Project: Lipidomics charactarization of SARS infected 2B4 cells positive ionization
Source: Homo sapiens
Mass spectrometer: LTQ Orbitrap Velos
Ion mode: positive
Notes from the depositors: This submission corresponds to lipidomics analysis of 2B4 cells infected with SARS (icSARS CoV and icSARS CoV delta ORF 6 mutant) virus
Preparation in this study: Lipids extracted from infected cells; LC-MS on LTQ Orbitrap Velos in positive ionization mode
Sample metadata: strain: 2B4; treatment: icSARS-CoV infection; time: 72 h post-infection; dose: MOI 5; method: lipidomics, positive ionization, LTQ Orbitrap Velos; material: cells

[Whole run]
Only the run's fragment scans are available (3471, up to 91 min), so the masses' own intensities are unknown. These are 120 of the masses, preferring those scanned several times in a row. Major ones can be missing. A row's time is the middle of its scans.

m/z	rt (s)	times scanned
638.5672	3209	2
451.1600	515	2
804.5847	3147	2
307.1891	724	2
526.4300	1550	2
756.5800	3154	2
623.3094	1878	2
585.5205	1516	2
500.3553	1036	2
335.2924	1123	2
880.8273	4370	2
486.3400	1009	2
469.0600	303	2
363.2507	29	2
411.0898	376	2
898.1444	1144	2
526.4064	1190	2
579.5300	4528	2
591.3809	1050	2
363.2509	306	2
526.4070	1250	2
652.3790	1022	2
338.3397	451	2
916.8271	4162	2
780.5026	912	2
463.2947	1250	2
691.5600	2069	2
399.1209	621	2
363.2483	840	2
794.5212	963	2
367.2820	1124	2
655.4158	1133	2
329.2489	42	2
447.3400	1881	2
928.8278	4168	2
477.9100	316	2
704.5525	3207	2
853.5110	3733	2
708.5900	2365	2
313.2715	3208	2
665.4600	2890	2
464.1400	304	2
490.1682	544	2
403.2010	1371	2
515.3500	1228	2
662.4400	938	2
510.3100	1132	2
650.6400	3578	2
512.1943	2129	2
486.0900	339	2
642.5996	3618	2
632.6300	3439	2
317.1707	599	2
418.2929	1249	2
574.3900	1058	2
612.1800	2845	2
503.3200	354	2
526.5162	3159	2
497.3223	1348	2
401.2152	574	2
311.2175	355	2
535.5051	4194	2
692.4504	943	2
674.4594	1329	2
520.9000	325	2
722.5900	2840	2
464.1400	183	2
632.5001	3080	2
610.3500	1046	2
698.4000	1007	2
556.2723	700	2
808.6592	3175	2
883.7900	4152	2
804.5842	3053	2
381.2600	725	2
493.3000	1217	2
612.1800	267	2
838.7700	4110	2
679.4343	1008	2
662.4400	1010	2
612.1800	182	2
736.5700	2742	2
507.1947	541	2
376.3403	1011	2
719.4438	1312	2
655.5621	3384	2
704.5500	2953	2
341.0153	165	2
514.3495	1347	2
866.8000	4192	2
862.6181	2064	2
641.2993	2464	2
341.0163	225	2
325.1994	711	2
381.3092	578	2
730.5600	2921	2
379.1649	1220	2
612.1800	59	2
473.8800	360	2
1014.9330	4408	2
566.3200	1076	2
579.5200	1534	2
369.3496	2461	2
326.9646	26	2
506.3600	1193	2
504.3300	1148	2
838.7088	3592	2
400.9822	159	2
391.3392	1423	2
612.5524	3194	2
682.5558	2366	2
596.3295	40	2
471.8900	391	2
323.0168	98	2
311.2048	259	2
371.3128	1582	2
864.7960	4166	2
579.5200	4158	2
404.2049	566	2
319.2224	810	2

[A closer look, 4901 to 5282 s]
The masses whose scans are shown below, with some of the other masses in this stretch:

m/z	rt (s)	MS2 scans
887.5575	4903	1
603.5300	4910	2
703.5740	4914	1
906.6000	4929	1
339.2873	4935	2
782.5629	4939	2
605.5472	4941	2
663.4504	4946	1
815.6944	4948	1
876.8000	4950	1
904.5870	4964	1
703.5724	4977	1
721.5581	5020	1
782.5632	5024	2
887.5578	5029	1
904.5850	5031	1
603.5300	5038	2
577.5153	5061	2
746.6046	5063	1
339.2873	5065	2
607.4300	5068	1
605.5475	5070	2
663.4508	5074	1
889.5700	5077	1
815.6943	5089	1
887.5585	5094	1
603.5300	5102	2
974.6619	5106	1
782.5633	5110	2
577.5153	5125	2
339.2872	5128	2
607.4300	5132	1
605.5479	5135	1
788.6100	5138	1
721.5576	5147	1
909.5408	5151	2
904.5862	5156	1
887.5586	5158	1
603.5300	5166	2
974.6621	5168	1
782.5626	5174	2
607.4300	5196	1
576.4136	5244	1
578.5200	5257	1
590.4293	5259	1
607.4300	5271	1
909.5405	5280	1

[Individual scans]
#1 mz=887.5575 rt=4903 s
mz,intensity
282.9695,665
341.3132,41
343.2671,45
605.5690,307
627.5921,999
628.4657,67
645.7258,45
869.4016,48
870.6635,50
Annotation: Tentative composition C47H84O13P+. A better scan would help confirm this.

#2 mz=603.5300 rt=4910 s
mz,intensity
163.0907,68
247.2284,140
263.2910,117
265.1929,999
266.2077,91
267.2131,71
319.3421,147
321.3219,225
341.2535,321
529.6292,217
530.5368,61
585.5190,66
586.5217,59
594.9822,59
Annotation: Ion formula C39H71O4+; adduct and structure open. A better scan would help confirm this.

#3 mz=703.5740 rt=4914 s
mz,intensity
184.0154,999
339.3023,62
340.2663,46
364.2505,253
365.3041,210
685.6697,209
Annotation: Tentative formulas, best first: C46H75N2O3+, score 0.25.

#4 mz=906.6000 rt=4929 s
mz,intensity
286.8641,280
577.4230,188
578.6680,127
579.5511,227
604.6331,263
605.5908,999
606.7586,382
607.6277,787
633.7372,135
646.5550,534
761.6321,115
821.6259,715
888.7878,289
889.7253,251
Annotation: Tentative composition C47H89NO13P+. This ion alone may not settle the call.

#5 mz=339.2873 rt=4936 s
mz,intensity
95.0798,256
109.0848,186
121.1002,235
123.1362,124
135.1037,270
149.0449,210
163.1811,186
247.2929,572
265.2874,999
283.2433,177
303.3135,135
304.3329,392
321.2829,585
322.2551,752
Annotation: Ion formula C21H39O3+; adduct and structure open. Some main peaks are unassigned, so the spectrum may be mixed.

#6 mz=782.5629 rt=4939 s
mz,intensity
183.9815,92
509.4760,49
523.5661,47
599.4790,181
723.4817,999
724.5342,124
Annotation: Tentative composition C42H82NNaO8P+. A better scan would help confirm this.

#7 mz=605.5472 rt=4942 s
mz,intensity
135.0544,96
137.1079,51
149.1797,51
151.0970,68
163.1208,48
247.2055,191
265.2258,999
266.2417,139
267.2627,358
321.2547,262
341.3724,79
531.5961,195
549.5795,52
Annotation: Tentative composition C39H73O4+.

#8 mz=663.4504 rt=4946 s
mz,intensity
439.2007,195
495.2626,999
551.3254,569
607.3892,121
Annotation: [M+H]+ of C42H63O4P; probably Tris(2,4-di-tert-butylphenyl)phosphate, CC(C)(C)c1ccc(OP(=O)(Oc2ccc(C(C)(C)C)cc2C(C)(C)C)Oc2ccc(C(C)(C)C)cc2C(C)(C)C)c(C(C)(C)C)c1 or a near isomer. Class: Organic phosphoric acids and derivatives.
Peak assignments: 607.3892: C38H56O4P+; 551.3254: C34H48O4P+; 495.2626: C30H40O4P+; 439.2007: C26H32O4P+
Candidates for C42H63O4P [M+H]+, with the chance of each: 43% Tris(2,4-di-tert-butylphenyl)phosphate, CC(C)(C)c1ccc(OP(=O)(Oc2ccc(C(C)(C)C)cc2C(C)(C)C)Oc2ccc(C(C)(C)C)cc2C(C)(C)C)c(C(C)(C)C)c1; 4% tris(3,5-ditert-butylphenyl) phosphate, CC(C)(C)c1cc(OP(=O)(Oc2cc(C(C)(C)C)cc(C(C)(C)C)c2)Oc2cc(C(C)(C)C)cc(C(C)(C)C)c2)cc(C(C)(C)C)c1; 53% something else

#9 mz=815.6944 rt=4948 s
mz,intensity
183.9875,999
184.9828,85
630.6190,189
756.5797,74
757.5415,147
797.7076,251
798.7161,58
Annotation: Tentative composition C47H96N2O6P+.

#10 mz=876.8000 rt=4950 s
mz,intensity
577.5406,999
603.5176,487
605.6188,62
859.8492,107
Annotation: Tentative composition C55H106NO6+. A better scan would help confirm this.
Peak assignments: 605.6188: C41H81O2+; 603.5176: C38H69NO4+•

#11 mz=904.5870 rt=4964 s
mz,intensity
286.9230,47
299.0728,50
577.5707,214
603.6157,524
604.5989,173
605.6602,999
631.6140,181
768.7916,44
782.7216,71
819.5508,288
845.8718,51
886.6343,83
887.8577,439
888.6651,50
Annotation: Tentative composition C47H87NO13P+.

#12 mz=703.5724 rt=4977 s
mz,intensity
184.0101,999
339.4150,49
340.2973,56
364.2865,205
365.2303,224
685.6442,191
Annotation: Tentative formulas, best first: C39H80N2O6P+, score 0.12.

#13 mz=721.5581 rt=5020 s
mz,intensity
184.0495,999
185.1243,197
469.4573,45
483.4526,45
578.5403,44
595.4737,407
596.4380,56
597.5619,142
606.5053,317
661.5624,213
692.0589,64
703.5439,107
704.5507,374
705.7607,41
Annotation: Tentative composition C42H78N2O5P+. A better scan would help confirm this.

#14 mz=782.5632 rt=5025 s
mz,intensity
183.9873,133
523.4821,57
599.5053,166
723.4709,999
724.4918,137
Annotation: Ion formula C42H82NNaO8P+; adduct and structure open. A better scan would help confirm this. Some main peaks are unassigned, so the spectrum may be mixed.

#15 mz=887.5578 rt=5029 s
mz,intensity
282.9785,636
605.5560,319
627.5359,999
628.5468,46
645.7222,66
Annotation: Tentative composition C47H84O13P+. A better scan would help confirm this.

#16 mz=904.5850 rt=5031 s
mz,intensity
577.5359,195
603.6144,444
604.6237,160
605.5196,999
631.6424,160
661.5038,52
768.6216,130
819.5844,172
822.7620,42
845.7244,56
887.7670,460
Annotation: Tentative composition C47H87NO13P+.

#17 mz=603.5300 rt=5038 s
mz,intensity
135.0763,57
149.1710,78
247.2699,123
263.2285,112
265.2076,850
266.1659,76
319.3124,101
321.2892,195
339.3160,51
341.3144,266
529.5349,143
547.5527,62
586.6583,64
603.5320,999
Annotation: Tentative composition C39H71O4+. A better scan would help confirm this. Some main peaks are unassigned, so the spectrum may be mixed.

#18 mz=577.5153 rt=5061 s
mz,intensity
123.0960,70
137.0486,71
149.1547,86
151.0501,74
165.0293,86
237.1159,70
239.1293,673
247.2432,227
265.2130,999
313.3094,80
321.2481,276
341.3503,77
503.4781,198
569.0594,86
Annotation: Ion formula C37H69O4+; adduct and structure open. A better scan would help confirm this.

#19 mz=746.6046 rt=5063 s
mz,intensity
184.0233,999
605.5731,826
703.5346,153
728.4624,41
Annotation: Tentative formulas, best first: C42H85NO7P+, score 0.12.

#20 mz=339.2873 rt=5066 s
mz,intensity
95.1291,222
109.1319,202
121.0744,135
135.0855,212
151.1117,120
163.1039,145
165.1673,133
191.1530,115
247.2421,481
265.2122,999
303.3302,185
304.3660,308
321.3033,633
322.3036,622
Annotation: Tentative composition C21H39O3+. A better scan would help confirm this. Some main peaks are unassigned, so the spectrum may be mixed.

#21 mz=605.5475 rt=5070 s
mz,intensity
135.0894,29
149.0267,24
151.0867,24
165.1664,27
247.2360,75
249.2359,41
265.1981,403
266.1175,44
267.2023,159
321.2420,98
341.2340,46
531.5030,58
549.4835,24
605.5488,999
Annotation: Ion formula C39H73O4+; adduct and structure open. A better scan would help confirm this.

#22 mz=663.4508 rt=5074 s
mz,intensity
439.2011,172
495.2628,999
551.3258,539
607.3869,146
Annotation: [M+H]+ of C42H63O4P; probably Tris(2,4-di-tert-butylphenyl)phosphate, CC(C)(C)c1ccc(OP(=O)(Oc2ccc(C(C)(C)C)cc2C(C)(C)C)Oc2ccc(C(C)(C)C)cc2C(C)(C)C)c(C(C)(C)C)c1 or a near isomer.
Peak assignments: 607.3869: C38H56O4P+; 551.3258: C34H48O4P+; 495.2628: C30H40O4P+; 439.2011: C26H32O4P+
Candidates for C42H63O4P [M+H]+, with the chance of each: 43% Tris(2,4-di-tert-butylphenyl)phosphate, CC(C)(C)c1ccc(OP(=O)(Oc2ccc(C(C)(C)C)cc2C(C)(C)C)Oc2ccc(C(C)(C)C)cc2C(C)(C)C)c(C(C)(C)C)c1; 4% tris(3,5-ditert-butylphenyl) phosphate, CC(C)(C)c1cc(OP(=O)(Oc2cc(C(C)(C)C)cc(C(C)(C)C)c2)Oc2cc(C(C)(C)C)cc(C(C)(C)C)c2)cc(C(C)(C)C)c1; 53% something else

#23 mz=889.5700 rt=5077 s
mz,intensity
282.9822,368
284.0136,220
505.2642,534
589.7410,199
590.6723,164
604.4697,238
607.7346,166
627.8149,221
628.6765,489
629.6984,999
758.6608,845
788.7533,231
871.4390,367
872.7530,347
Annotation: Tentative composition C47H86O13P+. This ion alone may not settle the call.

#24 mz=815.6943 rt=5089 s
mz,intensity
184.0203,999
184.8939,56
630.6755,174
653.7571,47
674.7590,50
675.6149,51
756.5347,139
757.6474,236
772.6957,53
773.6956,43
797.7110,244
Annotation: Tentative composition C47H96N2O6P+. A better scan would help confirm this.

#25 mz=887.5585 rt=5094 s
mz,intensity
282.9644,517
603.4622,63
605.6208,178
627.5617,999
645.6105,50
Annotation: A weak lead: PI 38:4, C47H83O13P, [M+H]+. A better scan would help confirm this.
Peak assignments: 605.6208: C41H81O2+

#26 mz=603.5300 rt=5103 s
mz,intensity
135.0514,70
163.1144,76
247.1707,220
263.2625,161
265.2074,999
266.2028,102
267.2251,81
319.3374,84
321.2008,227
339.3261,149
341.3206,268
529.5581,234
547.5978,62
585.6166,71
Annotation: Ion formula C39H71O4+; adduct and structure open. A better scan would help confirm this.

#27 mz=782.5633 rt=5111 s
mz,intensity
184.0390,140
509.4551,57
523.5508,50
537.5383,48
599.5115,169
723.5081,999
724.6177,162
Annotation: Tentative composition C42H82NNaO8P+. A better scan would help confirm this. Some main peaks are unassigned, so the spectrum may be mixed.

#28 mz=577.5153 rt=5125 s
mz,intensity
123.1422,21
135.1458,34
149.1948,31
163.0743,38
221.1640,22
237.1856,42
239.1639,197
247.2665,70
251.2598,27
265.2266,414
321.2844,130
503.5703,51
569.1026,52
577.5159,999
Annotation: Ion formula C37H69O4+; adduct and structure open. A better scan would help confirm this.

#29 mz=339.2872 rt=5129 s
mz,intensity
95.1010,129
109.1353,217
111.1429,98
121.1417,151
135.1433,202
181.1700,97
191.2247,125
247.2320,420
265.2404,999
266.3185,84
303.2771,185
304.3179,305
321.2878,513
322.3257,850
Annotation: Ion formula C21H39O3+; adduct and structure open. A better scan would help confirm this. Some main peaks are unassigned, so the spectrum may be mixed.

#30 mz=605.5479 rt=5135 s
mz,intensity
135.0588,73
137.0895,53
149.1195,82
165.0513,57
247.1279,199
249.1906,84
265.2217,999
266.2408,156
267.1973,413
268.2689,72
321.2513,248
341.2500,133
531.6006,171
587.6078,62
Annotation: Ion formula C39H73O4+; adduct and structure open. A better scan would help confirm this.

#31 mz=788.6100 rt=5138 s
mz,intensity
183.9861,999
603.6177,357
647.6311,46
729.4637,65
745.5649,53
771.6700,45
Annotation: Tentative composition C44H87NO8P+.

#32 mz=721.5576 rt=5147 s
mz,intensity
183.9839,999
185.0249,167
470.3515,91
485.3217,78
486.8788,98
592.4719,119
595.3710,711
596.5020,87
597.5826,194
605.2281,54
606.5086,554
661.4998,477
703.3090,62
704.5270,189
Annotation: Tentative composition C42H78N2O5P+. A better scan would help confirm this.

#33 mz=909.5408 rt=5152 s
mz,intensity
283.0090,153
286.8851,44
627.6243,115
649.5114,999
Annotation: Tentative composition C49H82O13P+.
Peak assignments: 649.5114: C36H74O7P+

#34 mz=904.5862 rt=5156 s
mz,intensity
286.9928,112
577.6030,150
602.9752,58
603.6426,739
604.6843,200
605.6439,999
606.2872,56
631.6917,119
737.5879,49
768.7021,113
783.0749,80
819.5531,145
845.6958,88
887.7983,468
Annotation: Tentative composition C47H87NO13P+.
Peak assignments: 737.5879: C44H81O8+; 603.6426: C42H83O+; 286.9928: C10H8O8P+

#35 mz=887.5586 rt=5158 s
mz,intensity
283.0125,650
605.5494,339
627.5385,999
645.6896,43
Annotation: Tentative composition C47H84O13P+.

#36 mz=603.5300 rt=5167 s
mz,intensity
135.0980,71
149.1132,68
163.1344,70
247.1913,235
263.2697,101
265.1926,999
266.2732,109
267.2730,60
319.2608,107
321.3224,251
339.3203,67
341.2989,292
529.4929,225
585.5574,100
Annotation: Likely formula C39H72O5 ([M+H-H2O]+, ion C39H71O4+). A better scan would help confirm this.
Peak assignments: 529.4929: C36H65O2+; 319.2608: C21H35O2+; 265.1926: C20H25+

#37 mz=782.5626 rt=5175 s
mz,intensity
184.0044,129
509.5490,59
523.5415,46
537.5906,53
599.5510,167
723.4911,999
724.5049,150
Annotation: Probably PC 34:1, C42H82NO8P, as [M+Na]+.
Peak assignments: 723.4911: C39H73NaO8P+; 599.5510: C37H76O3P+; 523.5415: C35H71O2+

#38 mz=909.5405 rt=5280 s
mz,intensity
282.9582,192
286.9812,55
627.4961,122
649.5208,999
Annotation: A weak lead: PI 38:4, C47H83O13P, [M+Na]+. A better scan would help confirm this.
Peak assignments: 649.5208: C36H73O9+; 627.4961: C40H67O5+

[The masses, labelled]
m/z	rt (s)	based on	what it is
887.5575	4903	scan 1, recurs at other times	tentatively C47H84O13P+ (perhaps background, or a peak's tail)
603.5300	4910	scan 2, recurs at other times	probably C39H71O4+ (perhaps background, or a peak's tail)
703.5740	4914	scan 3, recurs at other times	unassigned (perhaps background, or a peak's tail)
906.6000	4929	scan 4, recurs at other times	tentatively C47H89NO13P+ (perhaps background, or a peak's tail)
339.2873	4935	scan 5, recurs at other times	probably C21H39O3+ (the spectrum may be mixed) (perhaps background, or a peak's tail)
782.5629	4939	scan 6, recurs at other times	tentatively C42H82NNaO8P+ (perhaps background, or a peak's tail)
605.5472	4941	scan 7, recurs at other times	tentatively C39H73O4+ (perhaps background, or a peak's tail)
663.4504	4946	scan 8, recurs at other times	likely Tris(2,4-di-tert-butylphenyl)phosphate or an isomer, C42H63O4P [M+H]+, usually a lab contaminant (perhaps background, or a peak's tail)
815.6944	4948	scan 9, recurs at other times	tentatively C47H96N2O6P+ (perhaps background, or a peak's tail)
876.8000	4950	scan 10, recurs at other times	tentatively C55H106NO6+ (perhaps background, or a peak's tail)
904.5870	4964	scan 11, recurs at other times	tentatively C47H87NO13P+ (perhaps background, or a peak's tail)
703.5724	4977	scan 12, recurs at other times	unassigned (perhaps background, or a peak's tail)
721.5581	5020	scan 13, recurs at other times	tentatively C42H78N2O5P+ (perhaps background, or a peak's tail)
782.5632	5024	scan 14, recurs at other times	probably C42H82NNaO8P+ (the spectrum may be mixed) (perhaps background, or a peak's tail)
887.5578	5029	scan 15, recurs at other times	tentatively C47H84O13P+ (perhaps background, or a peak's tail)
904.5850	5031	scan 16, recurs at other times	tentatively C47H87NO13P+ (perhaps background, or a peak's tail)
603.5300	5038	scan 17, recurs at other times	tentatively C39H71O4+ (the spectrum may be mixed) (perhaps background, or a peak's tail)
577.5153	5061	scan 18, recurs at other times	probably C37H69O4+ (perhaps background, or a peak's tail)
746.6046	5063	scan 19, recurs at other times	unassigned (perhaps background, or a peak's tail)
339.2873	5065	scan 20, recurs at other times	tentatively C21H39O3+ (the spectrum may be mixed) (perhaps background, or a peak's tail)
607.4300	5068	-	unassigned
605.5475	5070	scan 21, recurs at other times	probably C39H73O4+ (perhaps background, or a peak's tail)
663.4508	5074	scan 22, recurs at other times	likely Tris(2,4-di-tert-butylphenyl)phosphate or an isomer, C42H63O4P [M+H]+, usually a lab contaminant (perhaps background, or a peak's tail)
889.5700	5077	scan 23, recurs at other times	tentatively C47H86O13P+ (perhaps background, or a peak's tail)
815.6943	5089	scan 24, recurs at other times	tentatively C47H96N2O6P+ (perhaps background, or a peak's tail)
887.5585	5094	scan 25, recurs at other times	tentatively PI 38:4, C47H83O13P [M+H]+ (perhaps background, or a peak's tail)
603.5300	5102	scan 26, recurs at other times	probably C39H71O4+ (perhaps background, or a peak's tail)
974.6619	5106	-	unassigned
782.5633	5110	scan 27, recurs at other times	tentatively C42H82NNaO8P+ (the spectrum may be mixed) (perhaps background, or a peak's tail)
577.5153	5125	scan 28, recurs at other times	probably C37H69O4+ (perhaps background, or a peak's tail)
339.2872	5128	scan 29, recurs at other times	probably C21H39O3+ (the spectrum may be mixed) (perhaps background, or a peak's tail)
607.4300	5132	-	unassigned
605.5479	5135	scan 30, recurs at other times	probably C39H73O4+ (perhaps background, or a peak's tail)
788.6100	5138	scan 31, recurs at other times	tentatively C44H87NO8P+ (perhaps background, or a peak's tail)
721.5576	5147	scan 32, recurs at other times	tentatively C42H78N2O5P+ (perhaps background, or a peak's tail)
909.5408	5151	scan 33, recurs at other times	tentatively C49H82O13P+ (perhaps background, or a peak's tail)
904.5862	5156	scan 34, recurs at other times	tentatively C47H87NO13P+ (perhaps background, or a peak's tail)
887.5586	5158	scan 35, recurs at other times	tentatively C47H84O13P+ (perhaps background, or a peak's tail)
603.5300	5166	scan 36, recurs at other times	probably C39H72O5 [M+H-H2O]+ (perhaps background, or a peak's tail)
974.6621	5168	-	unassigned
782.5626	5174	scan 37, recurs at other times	likely PC 34:1, C42H82NO8P [M+Na]+ (perhaps background, or a peak's tail)
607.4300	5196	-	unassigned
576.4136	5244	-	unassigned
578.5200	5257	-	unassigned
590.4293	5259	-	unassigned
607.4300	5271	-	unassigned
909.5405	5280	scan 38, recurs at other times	tentatively PI 38:4, C47H83O13P [M+Na]+ (perhaps background, or a peak's tail)